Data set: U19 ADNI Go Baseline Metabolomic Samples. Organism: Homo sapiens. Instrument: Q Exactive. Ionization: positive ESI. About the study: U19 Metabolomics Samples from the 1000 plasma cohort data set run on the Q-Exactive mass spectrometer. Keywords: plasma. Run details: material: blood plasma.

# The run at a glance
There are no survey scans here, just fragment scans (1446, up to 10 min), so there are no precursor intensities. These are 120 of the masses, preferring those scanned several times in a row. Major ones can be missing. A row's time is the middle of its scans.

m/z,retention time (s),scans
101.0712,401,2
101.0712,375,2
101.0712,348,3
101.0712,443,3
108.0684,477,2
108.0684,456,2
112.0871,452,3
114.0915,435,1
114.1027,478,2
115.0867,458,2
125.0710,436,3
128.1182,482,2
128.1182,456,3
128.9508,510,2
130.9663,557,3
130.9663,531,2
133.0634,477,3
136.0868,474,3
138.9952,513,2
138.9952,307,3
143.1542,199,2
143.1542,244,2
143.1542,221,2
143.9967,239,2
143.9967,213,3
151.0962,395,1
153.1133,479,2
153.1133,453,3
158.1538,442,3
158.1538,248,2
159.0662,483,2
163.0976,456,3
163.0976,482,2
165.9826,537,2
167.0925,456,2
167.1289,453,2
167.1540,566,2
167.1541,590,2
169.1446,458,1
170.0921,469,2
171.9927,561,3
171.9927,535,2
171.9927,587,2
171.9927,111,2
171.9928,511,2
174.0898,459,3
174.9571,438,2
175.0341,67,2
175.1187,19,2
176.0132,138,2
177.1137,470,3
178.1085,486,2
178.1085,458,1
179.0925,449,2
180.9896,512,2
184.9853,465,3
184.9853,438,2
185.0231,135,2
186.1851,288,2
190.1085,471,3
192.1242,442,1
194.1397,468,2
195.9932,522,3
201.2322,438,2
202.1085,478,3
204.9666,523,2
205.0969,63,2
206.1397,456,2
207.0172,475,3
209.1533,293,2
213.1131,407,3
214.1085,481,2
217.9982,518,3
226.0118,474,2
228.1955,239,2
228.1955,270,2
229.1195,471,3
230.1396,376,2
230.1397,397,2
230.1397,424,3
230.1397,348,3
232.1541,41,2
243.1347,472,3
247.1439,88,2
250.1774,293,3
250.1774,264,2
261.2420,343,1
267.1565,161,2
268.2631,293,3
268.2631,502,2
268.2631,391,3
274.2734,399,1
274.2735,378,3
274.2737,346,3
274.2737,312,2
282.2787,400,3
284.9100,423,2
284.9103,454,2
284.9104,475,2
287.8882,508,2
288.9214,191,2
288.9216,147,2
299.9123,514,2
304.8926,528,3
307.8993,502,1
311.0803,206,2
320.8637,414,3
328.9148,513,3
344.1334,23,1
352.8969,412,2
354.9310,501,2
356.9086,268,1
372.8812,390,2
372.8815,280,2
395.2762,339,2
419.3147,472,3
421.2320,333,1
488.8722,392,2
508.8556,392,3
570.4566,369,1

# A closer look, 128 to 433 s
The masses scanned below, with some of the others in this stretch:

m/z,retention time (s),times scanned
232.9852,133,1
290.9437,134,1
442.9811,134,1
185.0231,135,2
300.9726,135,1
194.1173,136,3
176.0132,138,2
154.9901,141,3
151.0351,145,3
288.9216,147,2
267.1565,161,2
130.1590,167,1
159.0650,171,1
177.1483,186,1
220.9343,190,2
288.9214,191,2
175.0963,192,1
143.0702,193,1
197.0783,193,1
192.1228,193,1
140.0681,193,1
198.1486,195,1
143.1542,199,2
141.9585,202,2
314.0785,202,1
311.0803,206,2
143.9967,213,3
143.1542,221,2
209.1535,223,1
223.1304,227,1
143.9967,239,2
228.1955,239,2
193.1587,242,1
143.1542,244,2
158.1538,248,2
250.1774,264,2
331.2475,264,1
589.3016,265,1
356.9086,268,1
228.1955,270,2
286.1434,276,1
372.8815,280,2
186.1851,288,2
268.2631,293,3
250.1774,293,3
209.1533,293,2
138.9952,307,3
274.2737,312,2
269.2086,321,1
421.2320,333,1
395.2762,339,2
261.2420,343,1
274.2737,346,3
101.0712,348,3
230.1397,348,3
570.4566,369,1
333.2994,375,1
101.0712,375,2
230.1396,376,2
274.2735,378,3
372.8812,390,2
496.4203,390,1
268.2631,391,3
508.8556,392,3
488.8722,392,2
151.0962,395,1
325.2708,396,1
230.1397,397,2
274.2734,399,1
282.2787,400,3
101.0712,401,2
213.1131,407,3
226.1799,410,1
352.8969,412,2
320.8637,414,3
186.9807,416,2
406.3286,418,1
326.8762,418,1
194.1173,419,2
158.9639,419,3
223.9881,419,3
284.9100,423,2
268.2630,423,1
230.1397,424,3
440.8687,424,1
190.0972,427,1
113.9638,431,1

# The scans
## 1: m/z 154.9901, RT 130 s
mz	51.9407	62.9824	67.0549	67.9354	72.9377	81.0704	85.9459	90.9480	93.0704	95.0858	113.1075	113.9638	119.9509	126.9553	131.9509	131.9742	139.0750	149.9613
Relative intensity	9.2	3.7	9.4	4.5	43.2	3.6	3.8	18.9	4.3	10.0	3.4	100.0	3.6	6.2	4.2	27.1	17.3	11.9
Reads as inorganic or metal-containing ion.

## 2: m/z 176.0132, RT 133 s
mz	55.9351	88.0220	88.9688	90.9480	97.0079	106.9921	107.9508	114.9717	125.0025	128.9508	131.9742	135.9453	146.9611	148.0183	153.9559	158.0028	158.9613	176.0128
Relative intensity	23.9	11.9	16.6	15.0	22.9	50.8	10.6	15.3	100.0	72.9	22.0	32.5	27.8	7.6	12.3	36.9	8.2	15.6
Reads as inorganic or metal-containing ion. A better scan would help confirm this.

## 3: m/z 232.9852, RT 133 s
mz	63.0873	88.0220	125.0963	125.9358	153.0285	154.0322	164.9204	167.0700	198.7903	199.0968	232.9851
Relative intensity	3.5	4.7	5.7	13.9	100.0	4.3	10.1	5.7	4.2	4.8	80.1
Neutral losses: SO3 to 153.0285.

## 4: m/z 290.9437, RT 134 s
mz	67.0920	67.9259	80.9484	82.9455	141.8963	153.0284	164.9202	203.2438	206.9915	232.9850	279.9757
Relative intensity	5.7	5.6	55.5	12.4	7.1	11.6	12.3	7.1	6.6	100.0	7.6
Reads as inorganic or metal-containing ion.

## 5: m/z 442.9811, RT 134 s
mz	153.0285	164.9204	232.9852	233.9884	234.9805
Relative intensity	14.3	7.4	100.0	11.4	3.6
Reads as inorganic or metal-containing ion.

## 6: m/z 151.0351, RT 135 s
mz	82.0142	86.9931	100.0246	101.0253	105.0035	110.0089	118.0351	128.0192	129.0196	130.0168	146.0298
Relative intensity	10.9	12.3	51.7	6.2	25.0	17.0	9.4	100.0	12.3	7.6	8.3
Likely magnesium adduct ion: MgC5H7N2O2+.

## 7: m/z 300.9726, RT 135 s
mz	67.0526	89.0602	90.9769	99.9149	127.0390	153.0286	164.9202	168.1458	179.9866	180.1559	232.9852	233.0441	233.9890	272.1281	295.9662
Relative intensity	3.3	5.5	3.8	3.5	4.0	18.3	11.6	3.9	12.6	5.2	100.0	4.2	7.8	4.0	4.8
Reads as inorganic or metal-containing ion.

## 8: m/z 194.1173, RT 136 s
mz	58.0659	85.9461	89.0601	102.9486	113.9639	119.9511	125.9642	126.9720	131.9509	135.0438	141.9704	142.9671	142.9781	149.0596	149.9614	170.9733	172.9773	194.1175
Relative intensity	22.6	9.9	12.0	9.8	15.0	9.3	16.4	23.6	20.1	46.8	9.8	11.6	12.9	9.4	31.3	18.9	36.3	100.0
Composition C11H16NO2+; not identified further. A better scan would help confirm this. Much of the strong signal is not assigned to this ion.

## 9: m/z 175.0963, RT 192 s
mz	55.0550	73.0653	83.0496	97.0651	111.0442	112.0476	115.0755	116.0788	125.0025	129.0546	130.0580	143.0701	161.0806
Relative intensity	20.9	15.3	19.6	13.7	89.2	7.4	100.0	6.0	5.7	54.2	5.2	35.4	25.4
Likely Dimethyl adipate, COC(=O)CCCCC(=O)OC (C8H14O4, [M+H]+).
Assigned peaks:
  m/z 55.0550 C4H7+ (loss of C4H8O4)
  m/z 73.0653 C4H9O+ (loss of C4H6O3)
  m/z 83.0496 C5H7O+ (loss of C3H8O3)
  m/z 97.0651 C6H9O+ (loss of C2H6O3)
  m/z 111.0442 C6H7O2+
  m/z 115.0755 C6H11O2+ (piece *CCCCC(=O)OC)
  m/z 129.0546 C6H9O3+ (loss of C2H6O)
  m/z 143.0701 C7H11O3+ (loss of CH4O)
  m/z 161.0806 C7H13O4+ (loss of CH2)
Candidates for C8H14O4 [M+H]+, with the chance of each:
  Dimethyl adipate, COC(=O)CCCCC(=O)OC, p=0.77
  other, p=0.23

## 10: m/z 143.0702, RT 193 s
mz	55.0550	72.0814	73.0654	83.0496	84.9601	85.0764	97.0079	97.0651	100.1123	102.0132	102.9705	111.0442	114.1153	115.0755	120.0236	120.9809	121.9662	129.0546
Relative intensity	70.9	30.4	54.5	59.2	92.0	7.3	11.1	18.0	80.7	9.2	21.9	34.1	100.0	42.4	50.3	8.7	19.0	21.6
Composition C7H11O3+; not identified further. May be an in-source fragment. Much of the strong signal is not assigned to this ion.

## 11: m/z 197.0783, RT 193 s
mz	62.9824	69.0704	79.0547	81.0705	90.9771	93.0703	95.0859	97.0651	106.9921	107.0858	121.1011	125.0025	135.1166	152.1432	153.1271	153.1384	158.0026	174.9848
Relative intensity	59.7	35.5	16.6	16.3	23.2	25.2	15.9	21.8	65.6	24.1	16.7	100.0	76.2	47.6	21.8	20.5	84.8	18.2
Comes out with scan 9, and together they fit one molecule, C8H14O4, as [M+H]+ there and [M+Na]+ here. That would make the ion C8H14NaO4+.

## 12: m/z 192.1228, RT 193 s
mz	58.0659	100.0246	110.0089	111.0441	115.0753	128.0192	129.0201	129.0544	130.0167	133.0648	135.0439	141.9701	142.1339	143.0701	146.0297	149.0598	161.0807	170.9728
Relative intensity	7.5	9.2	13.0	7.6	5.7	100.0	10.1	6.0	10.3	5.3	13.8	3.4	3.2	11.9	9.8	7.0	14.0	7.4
Comes out with scan 9, and together they fit one molecule, C8H14O4, as [M+H]+ there and [M+NH4]+ here. So this ion is probably C8H18NO4+.

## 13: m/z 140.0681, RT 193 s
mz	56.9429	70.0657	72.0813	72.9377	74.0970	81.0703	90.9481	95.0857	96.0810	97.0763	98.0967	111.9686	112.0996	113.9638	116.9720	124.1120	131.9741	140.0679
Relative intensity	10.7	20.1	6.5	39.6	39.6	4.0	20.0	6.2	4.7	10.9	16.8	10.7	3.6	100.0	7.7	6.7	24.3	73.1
Fragments with one fitting formula: 72.0813 C4H10N+.

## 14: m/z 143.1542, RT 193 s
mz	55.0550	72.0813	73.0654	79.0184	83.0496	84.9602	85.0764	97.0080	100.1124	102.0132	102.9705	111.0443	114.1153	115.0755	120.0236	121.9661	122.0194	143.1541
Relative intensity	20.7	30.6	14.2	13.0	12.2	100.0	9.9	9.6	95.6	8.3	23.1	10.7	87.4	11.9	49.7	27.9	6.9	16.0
Likely formula C8H18N2 ([M+H]+, ion C8H19N2+). Much of the strong signal is not assigned to this ion.

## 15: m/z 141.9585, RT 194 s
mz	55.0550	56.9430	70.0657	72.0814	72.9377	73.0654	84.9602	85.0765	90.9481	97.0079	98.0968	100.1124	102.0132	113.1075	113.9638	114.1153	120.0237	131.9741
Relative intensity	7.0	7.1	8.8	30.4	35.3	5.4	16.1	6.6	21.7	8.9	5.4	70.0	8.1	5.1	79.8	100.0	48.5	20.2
Likely iron adduct ion: FeC3H4NO2+.

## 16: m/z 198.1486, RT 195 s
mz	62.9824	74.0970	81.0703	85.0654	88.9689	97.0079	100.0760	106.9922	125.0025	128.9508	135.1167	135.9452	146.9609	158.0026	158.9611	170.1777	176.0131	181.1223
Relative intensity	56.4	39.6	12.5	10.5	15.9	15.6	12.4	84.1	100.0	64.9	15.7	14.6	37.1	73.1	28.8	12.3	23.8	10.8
Ion formula probably C11H20NO2+. A better scan would help confirm this. Much of the strong signal is not assigned to this ion.

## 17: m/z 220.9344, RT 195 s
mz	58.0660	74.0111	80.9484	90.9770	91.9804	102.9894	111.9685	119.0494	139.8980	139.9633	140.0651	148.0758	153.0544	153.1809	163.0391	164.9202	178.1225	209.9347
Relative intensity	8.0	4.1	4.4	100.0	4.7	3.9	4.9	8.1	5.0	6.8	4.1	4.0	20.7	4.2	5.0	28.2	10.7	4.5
Reads as inorganic or metal-containing ion.

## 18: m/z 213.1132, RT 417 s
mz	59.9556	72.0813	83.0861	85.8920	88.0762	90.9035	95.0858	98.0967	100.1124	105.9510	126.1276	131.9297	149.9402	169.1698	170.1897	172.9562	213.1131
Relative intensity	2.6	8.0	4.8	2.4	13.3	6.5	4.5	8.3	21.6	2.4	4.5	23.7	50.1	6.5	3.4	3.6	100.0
Reads as inorganic or metal-containing ion. A better scan would help confirm this.

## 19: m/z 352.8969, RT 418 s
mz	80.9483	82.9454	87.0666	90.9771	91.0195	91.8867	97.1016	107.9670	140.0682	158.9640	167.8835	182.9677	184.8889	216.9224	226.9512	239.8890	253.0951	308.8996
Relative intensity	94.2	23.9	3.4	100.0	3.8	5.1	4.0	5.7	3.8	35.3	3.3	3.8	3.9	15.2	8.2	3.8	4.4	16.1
Reads as inorganic or metal-containing ion.

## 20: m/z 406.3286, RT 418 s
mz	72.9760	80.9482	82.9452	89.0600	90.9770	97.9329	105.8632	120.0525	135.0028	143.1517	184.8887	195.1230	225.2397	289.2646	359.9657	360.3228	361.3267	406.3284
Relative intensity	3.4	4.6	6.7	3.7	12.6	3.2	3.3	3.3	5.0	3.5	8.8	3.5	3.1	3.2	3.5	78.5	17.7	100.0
Composition C23H45NNaO3+; not identified further. This ion alone may not settle the call.

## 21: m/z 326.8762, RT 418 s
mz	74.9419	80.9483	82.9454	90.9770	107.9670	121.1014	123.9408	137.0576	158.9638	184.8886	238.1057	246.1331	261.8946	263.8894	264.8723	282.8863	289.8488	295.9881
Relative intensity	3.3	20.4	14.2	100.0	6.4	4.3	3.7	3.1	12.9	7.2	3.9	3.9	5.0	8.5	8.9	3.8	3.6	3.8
Reads as inorganic or metal-containing ion.

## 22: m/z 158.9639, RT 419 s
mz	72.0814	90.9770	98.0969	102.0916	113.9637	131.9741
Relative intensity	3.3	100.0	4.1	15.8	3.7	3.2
Reads as salt cluster ion.

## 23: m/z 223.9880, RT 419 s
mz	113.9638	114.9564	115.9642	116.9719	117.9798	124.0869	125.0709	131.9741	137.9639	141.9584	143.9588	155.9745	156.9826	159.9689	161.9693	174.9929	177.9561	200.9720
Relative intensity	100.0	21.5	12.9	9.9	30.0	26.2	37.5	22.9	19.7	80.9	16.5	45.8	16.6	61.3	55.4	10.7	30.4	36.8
Reads as inorganic or metal-containing ion.

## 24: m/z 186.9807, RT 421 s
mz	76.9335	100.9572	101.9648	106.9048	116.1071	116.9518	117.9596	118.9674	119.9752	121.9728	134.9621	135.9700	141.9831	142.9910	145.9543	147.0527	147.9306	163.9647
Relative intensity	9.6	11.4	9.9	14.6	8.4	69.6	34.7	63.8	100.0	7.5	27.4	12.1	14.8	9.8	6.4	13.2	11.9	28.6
Reads as inorganic or metal-containing ion.

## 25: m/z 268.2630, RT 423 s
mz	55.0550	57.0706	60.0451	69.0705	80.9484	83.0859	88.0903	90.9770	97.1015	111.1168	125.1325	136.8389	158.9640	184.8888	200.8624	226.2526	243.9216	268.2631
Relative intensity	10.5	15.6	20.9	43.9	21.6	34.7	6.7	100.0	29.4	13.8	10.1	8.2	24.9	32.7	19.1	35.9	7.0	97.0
Ion formula probably C17H34NO+.
Assigned peaks:
  m/z 55.0550 C4H7+
  m/z 57.0706 C4H9+
  m/z 60.0451 C2H6NO+
  m/z 69.0705 C5H9+ (loss of C12H25NO)
  m/z 83.0859 C6H11+ (loss of C11H23NO)
  m/z 97.1015 C7H13+ (loss of C10H21NO)
  m/z 111.1168 C8H15+ (loss of C9H19NO)
  m/z 125.1325 C9H17+ (loss of C8H17NO)
  m/z 226.2526 C15H32N+ (loss of C2H2O)
  m/z 268.2631 precursor
Candidates for C17H33NO [M+H]+, with the chance of each:
  N-[(E)-pentadec-2-enyl]acetamide, CCCCCCCCCCCCC=CCNC(C)=O, p=0.37
  other, p=0.63

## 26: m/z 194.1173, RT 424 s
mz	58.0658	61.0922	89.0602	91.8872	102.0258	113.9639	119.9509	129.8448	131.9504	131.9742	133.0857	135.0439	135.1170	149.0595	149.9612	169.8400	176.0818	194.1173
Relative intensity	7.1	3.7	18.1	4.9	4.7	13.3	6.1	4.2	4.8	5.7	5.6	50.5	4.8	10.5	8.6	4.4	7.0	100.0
Likely formula C11H15NO2 ([M+H]+, ion C11H16NO2+). A better scan would help confirm this.
Assigned peaks:
  m/z 58.0658 C3H8N+ (loss of C8H8O2)
  m/z 135.0439 C8H7O2+ (loss of C3H9N)
  m/z 135.1170 C10H15+ (loss of CHNO2)
  m/z 149.0595 C9H9O2+ (loss of C2H7N)
  m/z 194.1173 precursor

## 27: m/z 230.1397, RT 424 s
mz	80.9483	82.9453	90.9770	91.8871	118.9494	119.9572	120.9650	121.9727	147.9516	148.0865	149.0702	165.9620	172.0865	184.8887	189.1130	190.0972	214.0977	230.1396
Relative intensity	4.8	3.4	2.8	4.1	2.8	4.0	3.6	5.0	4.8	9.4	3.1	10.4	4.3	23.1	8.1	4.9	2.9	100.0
Ion formula probably C12H16N5+. This spectrum alone may not be enough to confirm it.

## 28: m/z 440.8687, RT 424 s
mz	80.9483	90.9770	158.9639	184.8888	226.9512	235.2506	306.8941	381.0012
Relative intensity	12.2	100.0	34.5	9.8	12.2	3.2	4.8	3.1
Reads as inorganic or metal-containing ion.

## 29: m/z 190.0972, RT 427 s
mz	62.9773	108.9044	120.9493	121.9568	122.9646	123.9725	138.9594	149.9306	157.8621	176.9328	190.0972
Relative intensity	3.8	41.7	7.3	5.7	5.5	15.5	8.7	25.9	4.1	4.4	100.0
Reads as inorganic or metal-containing ion. A better scan would help confirm this.

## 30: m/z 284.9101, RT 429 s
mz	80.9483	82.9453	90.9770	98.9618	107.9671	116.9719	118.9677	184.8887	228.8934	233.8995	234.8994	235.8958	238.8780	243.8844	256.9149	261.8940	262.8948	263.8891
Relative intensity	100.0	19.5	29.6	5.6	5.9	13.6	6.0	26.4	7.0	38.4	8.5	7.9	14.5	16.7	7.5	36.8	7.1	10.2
Reads as inorganic or metal-containing ion.

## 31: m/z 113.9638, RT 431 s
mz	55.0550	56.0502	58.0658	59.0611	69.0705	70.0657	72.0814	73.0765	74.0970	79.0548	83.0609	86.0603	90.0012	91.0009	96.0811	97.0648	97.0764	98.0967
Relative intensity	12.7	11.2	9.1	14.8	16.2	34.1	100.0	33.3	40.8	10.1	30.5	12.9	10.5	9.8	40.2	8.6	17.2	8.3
No annotation.

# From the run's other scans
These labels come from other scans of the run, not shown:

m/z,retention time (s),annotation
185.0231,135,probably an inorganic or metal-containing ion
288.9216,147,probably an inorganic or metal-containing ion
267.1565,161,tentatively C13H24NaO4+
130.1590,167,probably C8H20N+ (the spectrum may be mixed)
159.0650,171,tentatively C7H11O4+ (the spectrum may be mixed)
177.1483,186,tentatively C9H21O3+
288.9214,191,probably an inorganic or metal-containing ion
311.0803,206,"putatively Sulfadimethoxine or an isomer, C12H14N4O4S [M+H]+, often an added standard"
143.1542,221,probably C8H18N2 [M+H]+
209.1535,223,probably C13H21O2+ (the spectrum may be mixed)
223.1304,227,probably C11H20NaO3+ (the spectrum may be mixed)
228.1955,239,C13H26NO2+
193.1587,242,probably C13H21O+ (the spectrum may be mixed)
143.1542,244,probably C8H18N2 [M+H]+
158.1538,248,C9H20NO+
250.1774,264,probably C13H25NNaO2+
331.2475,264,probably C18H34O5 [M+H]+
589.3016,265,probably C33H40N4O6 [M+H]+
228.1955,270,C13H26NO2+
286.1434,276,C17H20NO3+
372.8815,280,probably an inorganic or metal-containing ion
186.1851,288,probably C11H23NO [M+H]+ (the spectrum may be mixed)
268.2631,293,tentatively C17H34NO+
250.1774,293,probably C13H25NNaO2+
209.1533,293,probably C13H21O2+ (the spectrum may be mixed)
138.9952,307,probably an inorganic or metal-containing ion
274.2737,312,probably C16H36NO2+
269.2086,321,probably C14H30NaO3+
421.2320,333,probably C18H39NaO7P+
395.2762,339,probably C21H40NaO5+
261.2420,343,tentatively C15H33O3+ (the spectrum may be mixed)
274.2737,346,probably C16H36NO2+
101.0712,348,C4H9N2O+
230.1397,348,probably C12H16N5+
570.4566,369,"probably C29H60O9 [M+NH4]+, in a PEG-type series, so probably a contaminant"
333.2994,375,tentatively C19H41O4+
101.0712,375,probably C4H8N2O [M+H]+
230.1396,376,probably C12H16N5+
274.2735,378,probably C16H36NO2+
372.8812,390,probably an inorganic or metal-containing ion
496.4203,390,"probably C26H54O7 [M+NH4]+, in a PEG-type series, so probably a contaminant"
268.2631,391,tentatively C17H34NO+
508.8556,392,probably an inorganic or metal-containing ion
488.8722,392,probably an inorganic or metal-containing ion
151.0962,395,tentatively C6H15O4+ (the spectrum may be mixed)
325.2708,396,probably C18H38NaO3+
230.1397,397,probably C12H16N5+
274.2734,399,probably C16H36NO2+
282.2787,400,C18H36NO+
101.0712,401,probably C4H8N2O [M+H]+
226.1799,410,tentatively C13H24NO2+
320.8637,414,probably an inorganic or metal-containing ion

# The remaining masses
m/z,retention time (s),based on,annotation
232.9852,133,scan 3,unlabelled
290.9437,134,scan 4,probably an inorganic or metal-containing ion
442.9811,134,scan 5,probably an inorganic or metal-containing ion
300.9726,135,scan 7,probably an inorganic or metal-containing ion
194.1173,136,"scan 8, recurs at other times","probably C11H16NO2+ (the spectrum may be mixed) (perhaps background, or a peak's tail)"
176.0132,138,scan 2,probably an inorganic or metal-containing ion
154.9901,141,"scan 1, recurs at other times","probably an inorganic or metal-containing ion (perhaps background, or a peak's tail)"
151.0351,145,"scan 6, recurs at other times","probably a magnesium adduct ion (perhaps background, or a peak's tail)"
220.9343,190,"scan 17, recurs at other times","probably an inorganic or metal-containing ion (perhaps background, or a peak's tail)"
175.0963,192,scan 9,"likely Dimethyl adipate, C8H14O4 [M+H]+, usually a lab contaminant"
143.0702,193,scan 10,probably C7H11O3+ (the spectrum may be mixed)
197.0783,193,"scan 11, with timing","probably [M+Na]+ of the molecule that gives 175.0963 (likely Dimethyl adipate), usually a lab contaminant"
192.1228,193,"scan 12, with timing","probably [M+NH4]+ of the molecule that gives 175.0963 (likely Dimethyl adipate), usually a lab contaminant"
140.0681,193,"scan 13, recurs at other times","unlabelled (perhaps background, or a peak's tail)"
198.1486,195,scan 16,tentatively C11H20NO2+ (the spectrum may be mixed)
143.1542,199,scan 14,probably C8H18N2 [M+H]+ (the spectrum may be mixed)
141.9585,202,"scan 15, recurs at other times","probably an iron adduct ion (perhaps background, or a peak's tail)"
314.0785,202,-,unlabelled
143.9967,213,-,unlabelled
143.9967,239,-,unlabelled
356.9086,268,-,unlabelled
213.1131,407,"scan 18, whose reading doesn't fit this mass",unlabelled
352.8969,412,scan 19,probably an inorganic or metal-containing ion
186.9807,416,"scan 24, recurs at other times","probably an inorganic or metal-containing ion (perhaps background, or a peak's tail)"
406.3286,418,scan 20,probably C23H45NNaO3+
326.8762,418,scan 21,probably an inorganic or metal-containing ion
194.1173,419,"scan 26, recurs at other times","probably C11H15NO2 [M+H]+ (perhaps background, or a peak's tail)"
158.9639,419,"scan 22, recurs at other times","probably a salt cluster ion (perhaps background, or a peak's tail)"
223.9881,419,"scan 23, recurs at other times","probably an inorganic or metal-containing ion (perhaps background, or a peak's tail)"
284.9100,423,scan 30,probably an inorganic or metal-containing ion
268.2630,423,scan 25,tentatively C17H34NO+
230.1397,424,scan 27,tentatively C12H16N5+
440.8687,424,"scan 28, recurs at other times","probably an inorganic or metal-containing ion (perhaps background, or a peak's tail)"
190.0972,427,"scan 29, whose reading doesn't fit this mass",unlabelled
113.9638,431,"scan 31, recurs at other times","unlabelled (perhaps background, or a peak's tail)"

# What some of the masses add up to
- At 192 s, 3 masses probably come from one molecule, likely Dimethyl adipate (C8H14O4), usually a lab contaminant: 175.0963 [M+H]+, 197.0783 [M+Na]+ and 192.1228 [M+NH4]+.